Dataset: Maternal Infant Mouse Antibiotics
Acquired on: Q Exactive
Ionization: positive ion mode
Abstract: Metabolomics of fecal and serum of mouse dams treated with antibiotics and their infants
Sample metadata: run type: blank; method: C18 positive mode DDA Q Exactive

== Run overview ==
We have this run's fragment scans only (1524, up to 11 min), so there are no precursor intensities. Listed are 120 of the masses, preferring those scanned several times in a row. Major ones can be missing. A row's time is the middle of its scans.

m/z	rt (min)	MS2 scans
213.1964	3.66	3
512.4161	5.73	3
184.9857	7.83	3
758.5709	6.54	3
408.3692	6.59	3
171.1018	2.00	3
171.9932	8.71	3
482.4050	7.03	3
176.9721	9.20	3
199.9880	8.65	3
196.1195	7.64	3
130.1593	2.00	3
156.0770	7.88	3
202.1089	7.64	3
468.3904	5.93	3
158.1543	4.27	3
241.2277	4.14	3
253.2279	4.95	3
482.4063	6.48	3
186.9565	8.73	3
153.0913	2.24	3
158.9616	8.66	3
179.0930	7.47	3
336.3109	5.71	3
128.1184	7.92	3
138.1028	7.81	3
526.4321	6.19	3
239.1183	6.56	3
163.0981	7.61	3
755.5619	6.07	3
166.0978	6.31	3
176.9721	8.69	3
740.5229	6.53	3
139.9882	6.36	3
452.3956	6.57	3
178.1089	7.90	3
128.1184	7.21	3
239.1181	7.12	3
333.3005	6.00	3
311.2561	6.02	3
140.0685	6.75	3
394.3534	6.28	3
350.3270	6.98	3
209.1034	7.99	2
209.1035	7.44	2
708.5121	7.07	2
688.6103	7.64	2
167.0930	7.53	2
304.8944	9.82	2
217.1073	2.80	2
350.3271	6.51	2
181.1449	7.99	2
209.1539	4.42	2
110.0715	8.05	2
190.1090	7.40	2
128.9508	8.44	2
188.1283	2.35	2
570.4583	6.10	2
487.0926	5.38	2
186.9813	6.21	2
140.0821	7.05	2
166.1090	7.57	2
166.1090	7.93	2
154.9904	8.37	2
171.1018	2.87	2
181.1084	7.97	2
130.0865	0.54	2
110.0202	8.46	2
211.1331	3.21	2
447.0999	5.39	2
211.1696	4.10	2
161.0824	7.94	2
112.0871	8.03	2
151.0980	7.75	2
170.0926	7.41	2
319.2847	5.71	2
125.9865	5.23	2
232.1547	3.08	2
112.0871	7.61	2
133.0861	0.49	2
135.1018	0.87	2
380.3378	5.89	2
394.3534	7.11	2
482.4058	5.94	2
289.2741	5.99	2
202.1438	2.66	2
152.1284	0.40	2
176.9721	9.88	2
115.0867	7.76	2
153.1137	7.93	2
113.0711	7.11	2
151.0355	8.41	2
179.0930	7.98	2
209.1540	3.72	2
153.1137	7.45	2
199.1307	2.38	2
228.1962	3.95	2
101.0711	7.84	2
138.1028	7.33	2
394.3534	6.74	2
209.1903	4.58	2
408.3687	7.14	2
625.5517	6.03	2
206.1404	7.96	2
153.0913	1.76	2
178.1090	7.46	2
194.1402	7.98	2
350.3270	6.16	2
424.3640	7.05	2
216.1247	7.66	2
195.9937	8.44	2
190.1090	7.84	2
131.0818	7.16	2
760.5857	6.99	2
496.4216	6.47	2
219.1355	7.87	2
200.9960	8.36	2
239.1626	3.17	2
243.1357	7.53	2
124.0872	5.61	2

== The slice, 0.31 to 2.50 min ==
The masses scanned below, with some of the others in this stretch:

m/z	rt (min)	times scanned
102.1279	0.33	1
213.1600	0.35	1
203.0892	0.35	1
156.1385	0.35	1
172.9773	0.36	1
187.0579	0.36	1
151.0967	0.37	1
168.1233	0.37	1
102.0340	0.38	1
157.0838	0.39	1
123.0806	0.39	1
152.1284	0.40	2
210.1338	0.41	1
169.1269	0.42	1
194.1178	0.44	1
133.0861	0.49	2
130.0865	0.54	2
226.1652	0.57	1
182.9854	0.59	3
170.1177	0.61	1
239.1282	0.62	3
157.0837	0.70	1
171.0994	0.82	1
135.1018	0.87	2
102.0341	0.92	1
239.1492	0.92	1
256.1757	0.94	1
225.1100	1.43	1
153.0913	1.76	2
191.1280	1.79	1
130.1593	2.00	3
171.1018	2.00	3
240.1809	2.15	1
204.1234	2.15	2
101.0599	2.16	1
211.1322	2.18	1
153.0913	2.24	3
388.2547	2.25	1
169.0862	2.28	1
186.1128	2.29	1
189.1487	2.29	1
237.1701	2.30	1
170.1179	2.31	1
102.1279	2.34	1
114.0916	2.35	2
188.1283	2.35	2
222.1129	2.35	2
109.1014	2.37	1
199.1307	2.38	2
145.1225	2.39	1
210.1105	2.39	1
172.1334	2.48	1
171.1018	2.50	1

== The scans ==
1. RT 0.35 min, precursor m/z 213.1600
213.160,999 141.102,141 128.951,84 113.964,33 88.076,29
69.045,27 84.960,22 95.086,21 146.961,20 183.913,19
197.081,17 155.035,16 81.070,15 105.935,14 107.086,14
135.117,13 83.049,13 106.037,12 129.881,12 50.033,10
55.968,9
Likely formula C11H20N2O2 ([M+H]+, ion C11H21N2O2+). Estimated probability 0.72.
Peaks: 213.160: precursor | 141.102: C7H13N2O+ | 135.117: C10H15+ | 107.086: C8H11+ | 95.086: C7H11+ | 88.076: C4H10NO+ | 83.049: C5H7O+ | 81.070: C6H9+ | 69.045: C3H5N2+

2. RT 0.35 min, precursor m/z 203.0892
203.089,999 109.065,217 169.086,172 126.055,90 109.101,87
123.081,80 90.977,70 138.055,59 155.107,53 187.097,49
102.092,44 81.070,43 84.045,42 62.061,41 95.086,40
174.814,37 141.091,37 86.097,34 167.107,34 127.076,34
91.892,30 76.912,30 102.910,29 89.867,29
By mass alone: 126.055 C6H8NO2+, 84.045 C4H6NO+, 62.061 C2H8NO+. Possible markers: 84.045 (glutamate or glutamine fragment). Formula: undetermined. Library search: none.

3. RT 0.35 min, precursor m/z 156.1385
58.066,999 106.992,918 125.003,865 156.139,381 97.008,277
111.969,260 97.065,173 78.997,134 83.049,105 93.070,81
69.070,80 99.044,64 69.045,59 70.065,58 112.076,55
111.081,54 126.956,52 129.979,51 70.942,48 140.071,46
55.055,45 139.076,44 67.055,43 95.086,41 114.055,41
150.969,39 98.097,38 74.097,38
Likely formula C9H17NO ([M+H]+, ion C9H18NO+). Some main peaks are unassigned, so the spectrum may be mixed.

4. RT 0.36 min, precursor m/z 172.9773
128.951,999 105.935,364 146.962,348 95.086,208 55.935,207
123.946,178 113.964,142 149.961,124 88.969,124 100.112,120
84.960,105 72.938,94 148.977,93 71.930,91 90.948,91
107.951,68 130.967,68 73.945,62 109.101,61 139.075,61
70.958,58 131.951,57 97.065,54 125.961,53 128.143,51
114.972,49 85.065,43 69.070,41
Reads as inorganic or metal-containing ion. Estimated probability 0.80.

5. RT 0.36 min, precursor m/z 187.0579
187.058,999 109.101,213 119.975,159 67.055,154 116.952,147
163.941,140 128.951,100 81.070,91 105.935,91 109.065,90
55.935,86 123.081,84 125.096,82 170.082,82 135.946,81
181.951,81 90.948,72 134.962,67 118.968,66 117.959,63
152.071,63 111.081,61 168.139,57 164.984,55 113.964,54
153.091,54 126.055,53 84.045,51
Tentative composition C6H12NaO5+. This ion alone may not settle the call.

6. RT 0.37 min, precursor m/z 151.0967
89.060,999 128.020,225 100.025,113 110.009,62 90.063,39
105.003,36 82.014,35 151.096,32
Likely Triethylene glycol, OCCOCCOCCO (C6H14O4, [M+H]+). Estimated probability 0.79. Class: Organooxygen compounds.
Structure candidates for C6H14O4 [M+H]+, most likely first: 79% Triethylene glycol, OCCOCCOCCO | 21% something else
Peaks: 151.096: precursor | 89.060: C4H9O2+

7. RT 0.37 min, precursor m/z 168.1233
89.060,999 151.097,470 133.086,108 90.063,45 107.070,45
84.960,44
Elutes with scan 6, and together they fit one molecule, C6H14O4, as [M+H]+ there and [M+NH4]+ here. Likely Triethylene glycol, OCCOCCOCCO (C6H14O4, [M+NH4]+). Estimated probability 0.79.
Structure candidates for C6H14O4 [M+NH4]+, most likely first: 79% Triethylene glycol, OCCOCCOCCO | 21% something else
Peaks: 151.097: C6H15O4+ | 133.086: C6H13O3+ | 107.070: C4H11O3+ | 89.060: C4H9O2+

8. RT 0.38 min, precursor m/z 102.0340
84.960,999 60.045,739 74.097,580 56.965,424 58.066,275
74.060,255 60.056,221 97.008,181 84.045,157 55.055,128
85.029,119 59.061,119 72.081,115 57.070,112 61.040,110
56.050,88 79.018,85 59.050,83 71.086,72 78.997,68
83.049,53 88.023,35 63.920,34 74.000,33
Formula: undetermined. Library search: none.

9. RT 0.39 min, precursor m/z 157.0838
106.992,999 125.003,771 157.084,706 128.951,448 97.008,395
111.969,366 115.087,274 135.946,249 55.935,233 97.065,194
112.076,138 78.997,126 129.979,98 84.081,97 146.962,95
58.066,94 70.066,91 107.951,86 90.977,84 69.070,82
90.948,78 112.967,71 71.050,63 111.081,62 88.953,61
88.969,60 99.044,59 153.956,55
Ion formula C6H14NaO3+; adduct and structure open. This ion alone may not settle the call. Some main peaks are unassigned, so the spectrum may be mixed.

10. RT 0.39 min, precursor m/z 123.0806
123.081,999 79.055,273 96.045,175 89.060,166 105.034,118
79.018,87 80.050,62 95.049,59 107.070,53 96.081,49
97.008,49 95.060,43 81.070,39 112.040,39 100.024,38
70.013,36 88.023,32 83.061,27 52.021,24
Likely formula C8H10O ([M+H]+, ion C8H11O+).

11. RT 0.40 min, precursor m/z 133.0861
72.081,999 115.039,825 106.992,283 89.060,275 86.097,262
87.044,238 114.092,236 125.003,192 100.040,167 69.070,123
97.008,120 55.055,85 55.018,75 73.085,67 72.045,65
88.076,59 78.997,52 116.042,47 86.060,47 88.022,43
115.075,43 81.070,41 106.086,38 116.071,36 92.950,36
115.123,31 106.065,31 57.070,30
Losses from the precursor: C2H6O to 87.044, CH2O2 + H2O to 69.070. By mass alone: 89.060 C4H9O2+, 88.076 C4H10NO+, 87.044 C4H7O2+, 72.081 C4H10N+, 72.045 C3H6NO+, 69.070 C5H9+, 55.055 C4H7+. Possible markers: 89.060 (polyethylene glycol unit). Formula: undetermined. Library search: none.

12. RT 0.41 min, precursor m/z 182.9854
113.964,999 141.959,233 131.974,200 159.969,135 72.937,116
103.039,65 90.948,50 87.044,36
Reads as inorganic or metal-containing ion. Estimated probability 0.80.

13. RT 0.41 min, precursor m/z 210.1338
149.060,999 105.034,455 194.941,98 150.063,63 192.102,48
Tentative composition C8H20NO5+. This ion alone may not settle the call. Some main peaks are unassigned, so the spectrum may be mixed.

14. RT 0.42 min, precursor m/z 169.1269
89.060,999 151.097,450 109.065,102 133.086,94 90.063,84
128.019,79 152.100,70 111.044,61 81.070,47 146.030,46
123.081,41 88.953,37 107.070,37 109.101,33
Likely Triethylene glycol, OCCOCCOCCO (C6H14O4, [M+NH4]+). Estimated probability 0.76. Class: Organooxygen compounds. The selected precursor is its M+1 isotope peak.

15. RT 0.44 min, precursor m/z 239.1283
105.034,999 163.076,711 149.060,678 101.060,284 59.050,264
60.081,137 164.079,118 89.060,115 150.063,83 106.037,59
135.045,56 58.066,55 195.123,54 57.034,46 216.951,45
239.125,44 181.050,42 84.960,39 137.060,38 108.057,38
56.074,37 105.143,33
Likely formula C13H18O4 ([M+H]+, ion C13H19O4+). Estimated probability 0.71.
Peaks: 239.125: precursor | 181.050: C9H9O4+ | 163.076: C10H11O2+ | 149.060: C9H9O2+ | 135.045: C8H7O2+ | 105.034: C7H5O+ | 101.060: C5H9O2+ | 89.060: C4H9O2+ | 59.050: C3H7O+ | 57.034: C3H5O+

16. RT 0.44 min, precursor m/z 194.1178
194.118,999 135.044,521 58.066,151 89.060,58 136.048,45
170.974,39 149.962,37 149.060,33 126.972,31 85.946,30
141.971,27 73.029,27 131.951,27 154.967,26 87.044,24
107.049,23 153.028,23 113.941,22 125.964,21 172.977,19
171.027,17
Tentative composition C11H16NO2+. Estimated probability 0.66.
Structure candidates for C11H16NO2 [M]+, most likely first: 37% (3-carboxyphenyl)methyl-trimethylazanium, C[N+](C)(C)Cc1cccc(C(=O)O)c1 | 5% (4-carboxyphenyl)methyl-trimethylazanium, C[N+](C)(C)Cc1ccc(C(=O)O)cc1 | 58% something else
Peaks: 194.118: precursor | 149.060: C9H9O2+ | 135.044: C8H7O2+ | 107.049: C7H7O+ | 87.044: C4H7O2+ | 73.029: C3H5O2+ | 58.066: C3H8N+

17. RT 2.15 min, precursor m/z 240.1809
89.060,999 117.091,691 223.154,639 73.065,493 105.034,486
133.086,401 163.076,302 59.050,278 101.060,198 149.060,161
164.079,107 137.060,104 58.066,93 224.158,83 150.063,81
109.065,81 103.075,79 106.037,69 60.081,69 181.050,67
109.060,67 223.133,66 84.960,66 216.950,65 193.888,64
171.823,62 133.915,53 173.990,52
Tentatively Tetraglyme, COCCOCCOCCOCCOC (C10H22O5, [M+NH4]+). Estimated probability 0.57.
Structure candidates for C10H22O5 [M+NH4]+, most likely first: 57% Tetraglyme, COCCOCCOCCOCCOC | 4% 1-(2-methoxyethoxymethoxy)-4-(methoxymethoxy)butane, COCCOCOCCCCOCOC | 39% something else
Peaks: 223.154: C10H23O5+ | 117.091: C6H13O2+ | 109.065: C7H9O+ | 103.075: C5H11O2+ | 101.060: C5H9O2+ | 89.060: C4H9O2+ | 73.065: C4H9O+ | 59.050: C3H7O+

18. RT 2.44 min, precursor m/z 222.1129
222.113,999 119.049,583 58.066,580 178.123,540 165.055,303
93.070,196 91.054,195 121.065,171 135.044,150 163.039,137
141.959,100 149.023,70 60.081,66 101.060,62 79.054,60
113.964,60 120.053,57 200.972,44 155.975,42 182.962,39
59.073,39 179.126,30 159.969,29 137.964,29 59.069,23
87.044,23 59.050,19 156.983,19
Ion formula C12H16NO3+; adduct and structure open. Estimated probability 1.00.
Peaks: 222.113: precursor | 178.123: C11H16NO+ | 165.055: C9H9O3+ | 163.039: C9H7O3+ | 149.023: C8H5O3+ | 135.044: C8H7O2+ | 121.065: C8H9O+ | 119.049: C8H7O+ | 101.060: C5H9O2+ | 93.070: C7H9+ | 91.054: C7H7+ | 79.054: C6H7+ | 60.081: C3H10N+ | 58.066: C3H8N+

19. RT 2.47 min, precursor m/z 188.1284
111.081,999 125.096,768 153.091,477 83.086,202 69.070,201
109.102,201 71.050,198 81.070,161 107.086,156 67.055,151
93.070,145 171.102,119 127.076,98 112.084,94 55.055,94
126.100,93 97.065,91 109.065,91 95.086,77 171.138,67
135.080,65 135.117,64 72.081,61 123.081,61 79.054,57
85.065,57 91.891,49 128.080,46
Likely formula C9H14O3 ([M+NH4]+, ion C9H18NO3+). Estimated probability 0.91.
Structure candidates for C9H14O3 [M+NH4]+, most likely first: 6% 5-acetyl-4,4,5-trimethyloxolan-2-one, CC(=O)C1(C)OC(=O)CC1(C)C | 4% 7-acetyl-7-methyloxepan-2-one, CC(=O)C1(C)CCCCC(=O)O1 | 90% something else
Peaks: 171.102: C9H15O3+ | 153.091: C9H13O2+ | 135.080: C9H11O+ | 127.076: C7H11O2+ | 125.096: C8H13O+ | 123.081: C8H11O+ | 111.081: C7H11O+ | 109.102: C8H13+ | 109.065: C7H9O+ | 107.086: C8H11+ | 97.065: C6H9O+ | 95.086: C7H11+ | 93.070: C7H9+ | 85.065: C5H9O+ | 83.086: C6H11+ | 81.070: C6H9+ | 79.054: C6H7+ | 71.050: C4H7O+ | 69.070: C5H9+ | 67.055: C5H7+ | 55.055: C4H7+

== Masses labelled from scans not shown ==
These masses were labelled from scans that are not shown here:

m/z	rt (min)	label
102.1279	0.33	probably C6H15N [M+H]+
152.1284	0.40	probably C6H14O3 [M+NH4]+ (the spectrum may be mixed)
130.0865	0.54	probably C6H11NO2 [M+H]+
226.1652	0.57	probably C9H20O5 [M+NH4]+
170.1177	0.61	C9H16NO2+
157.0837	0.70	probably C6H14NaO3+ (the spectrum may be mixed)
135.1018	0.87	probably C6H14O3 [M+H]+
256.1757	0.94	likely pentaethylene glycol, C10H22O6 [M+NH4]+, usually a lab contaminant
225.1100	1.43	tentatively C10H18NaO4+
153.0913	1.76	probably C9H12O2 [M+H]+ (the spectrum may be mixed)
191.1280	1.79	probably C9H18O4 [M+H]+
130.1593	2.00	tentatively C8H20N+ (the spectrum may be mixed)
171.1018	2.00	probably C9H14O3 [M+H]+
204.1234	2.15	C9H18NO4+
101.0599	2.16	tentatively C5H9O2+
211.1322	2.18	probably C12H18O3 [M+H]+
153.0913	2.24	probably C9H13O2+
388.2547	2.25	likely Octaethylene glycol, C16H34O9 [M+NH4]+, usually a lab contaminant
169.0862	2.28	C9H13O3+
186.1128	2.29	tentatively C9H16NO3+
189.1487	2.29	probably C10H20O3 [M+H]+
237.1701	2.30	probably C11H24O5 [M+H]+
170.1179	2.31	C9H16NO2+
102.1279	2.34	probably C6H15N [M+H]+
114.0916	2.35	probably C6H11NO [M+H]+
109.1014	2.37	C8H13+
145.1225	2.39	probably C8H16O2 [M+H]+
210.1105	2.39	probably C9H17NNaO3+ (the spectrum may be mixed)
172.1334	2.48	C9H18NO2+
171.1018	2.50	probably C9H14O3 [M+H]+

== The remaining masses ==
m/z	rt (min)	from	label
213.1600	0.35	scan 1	probably C11H20N2O2 [M+H]+
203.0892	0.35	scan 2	unassigned
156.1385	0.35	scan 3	probably C9H17NO [M+H]+ (the spectrum may be mixed)
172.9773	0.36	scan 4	probably an inorganic or metal-containing ion
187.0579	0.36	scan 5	tentatively C6H12NaO5+
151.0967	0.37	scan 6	likely Triethylene glycol, C6H14O4 [M+H]+, usually a lab contaminant
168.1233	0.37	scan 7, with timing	probably [M+NH4]+ of the molecule that gives 151.0967 (likely Triethylene glycol), usually a lab contaminant
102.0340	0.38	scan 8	unassigned
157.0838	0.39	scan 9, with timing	probably [M+Na]+ of the molecule that gives 152.1284 (C6H14O3)
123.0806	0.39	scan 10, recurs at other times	probably C8H10O [M+H]+ (perhaps background, or a peak's tail)
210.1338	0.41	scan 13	tentatively C8H20NO5+ (the spectrum may be mixed)
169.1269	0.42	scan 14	perhaps an isotope peak of C6H18NO4+
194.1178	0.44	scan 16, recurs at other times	tentatively C11H16NO2+ (perhaps background, or a peak's tail)
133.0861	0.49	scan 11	unassigned
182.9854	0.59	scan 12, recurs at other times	probably an inorganic or metal-containing ion (perhaps background, or a peak's tail)
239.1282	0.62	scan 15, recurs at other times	probably C13H18O4 [M+H]+ (perhaps background, or a peak's tail)
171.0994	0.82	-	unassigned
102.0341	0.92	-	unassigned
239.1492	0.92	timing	probably [M+H]+ of the molecule that gives 256.1757 (likely pentaethylene glycol), usually a lab contaminant
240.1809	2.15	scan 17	tentatively Tetraglyme, C10H22O5 [M+NH4]+, usually a lab contaminant
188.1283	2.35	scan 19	probably C9H14O3 [M+NH4]+
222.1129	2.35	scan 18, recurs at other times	C12H16NO3+ (perhaps background, or a peak's tail)
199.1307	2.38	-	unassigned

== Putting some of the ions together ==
- At 0.37 min, 2 masses probably come from one molecule, likely Triethylene glycol (C6H14O4), usually a lab contaminant: 151.0967 [M+H]+ and 168.1233 [M+NH4]+.
- At 0.40 min, 2 masses probably come from one molecule, C6H14O3: 152.1284 [M+NH4]+ and 157.0838 [M+Na]+.
- At 0.94 min, 2 masses probably come from one molecule, likely pentaethylene glycol (C10H22O6), usually a lab contaminant: 256.1757 [M+NH4]+ and 239.1492 [M+H]+.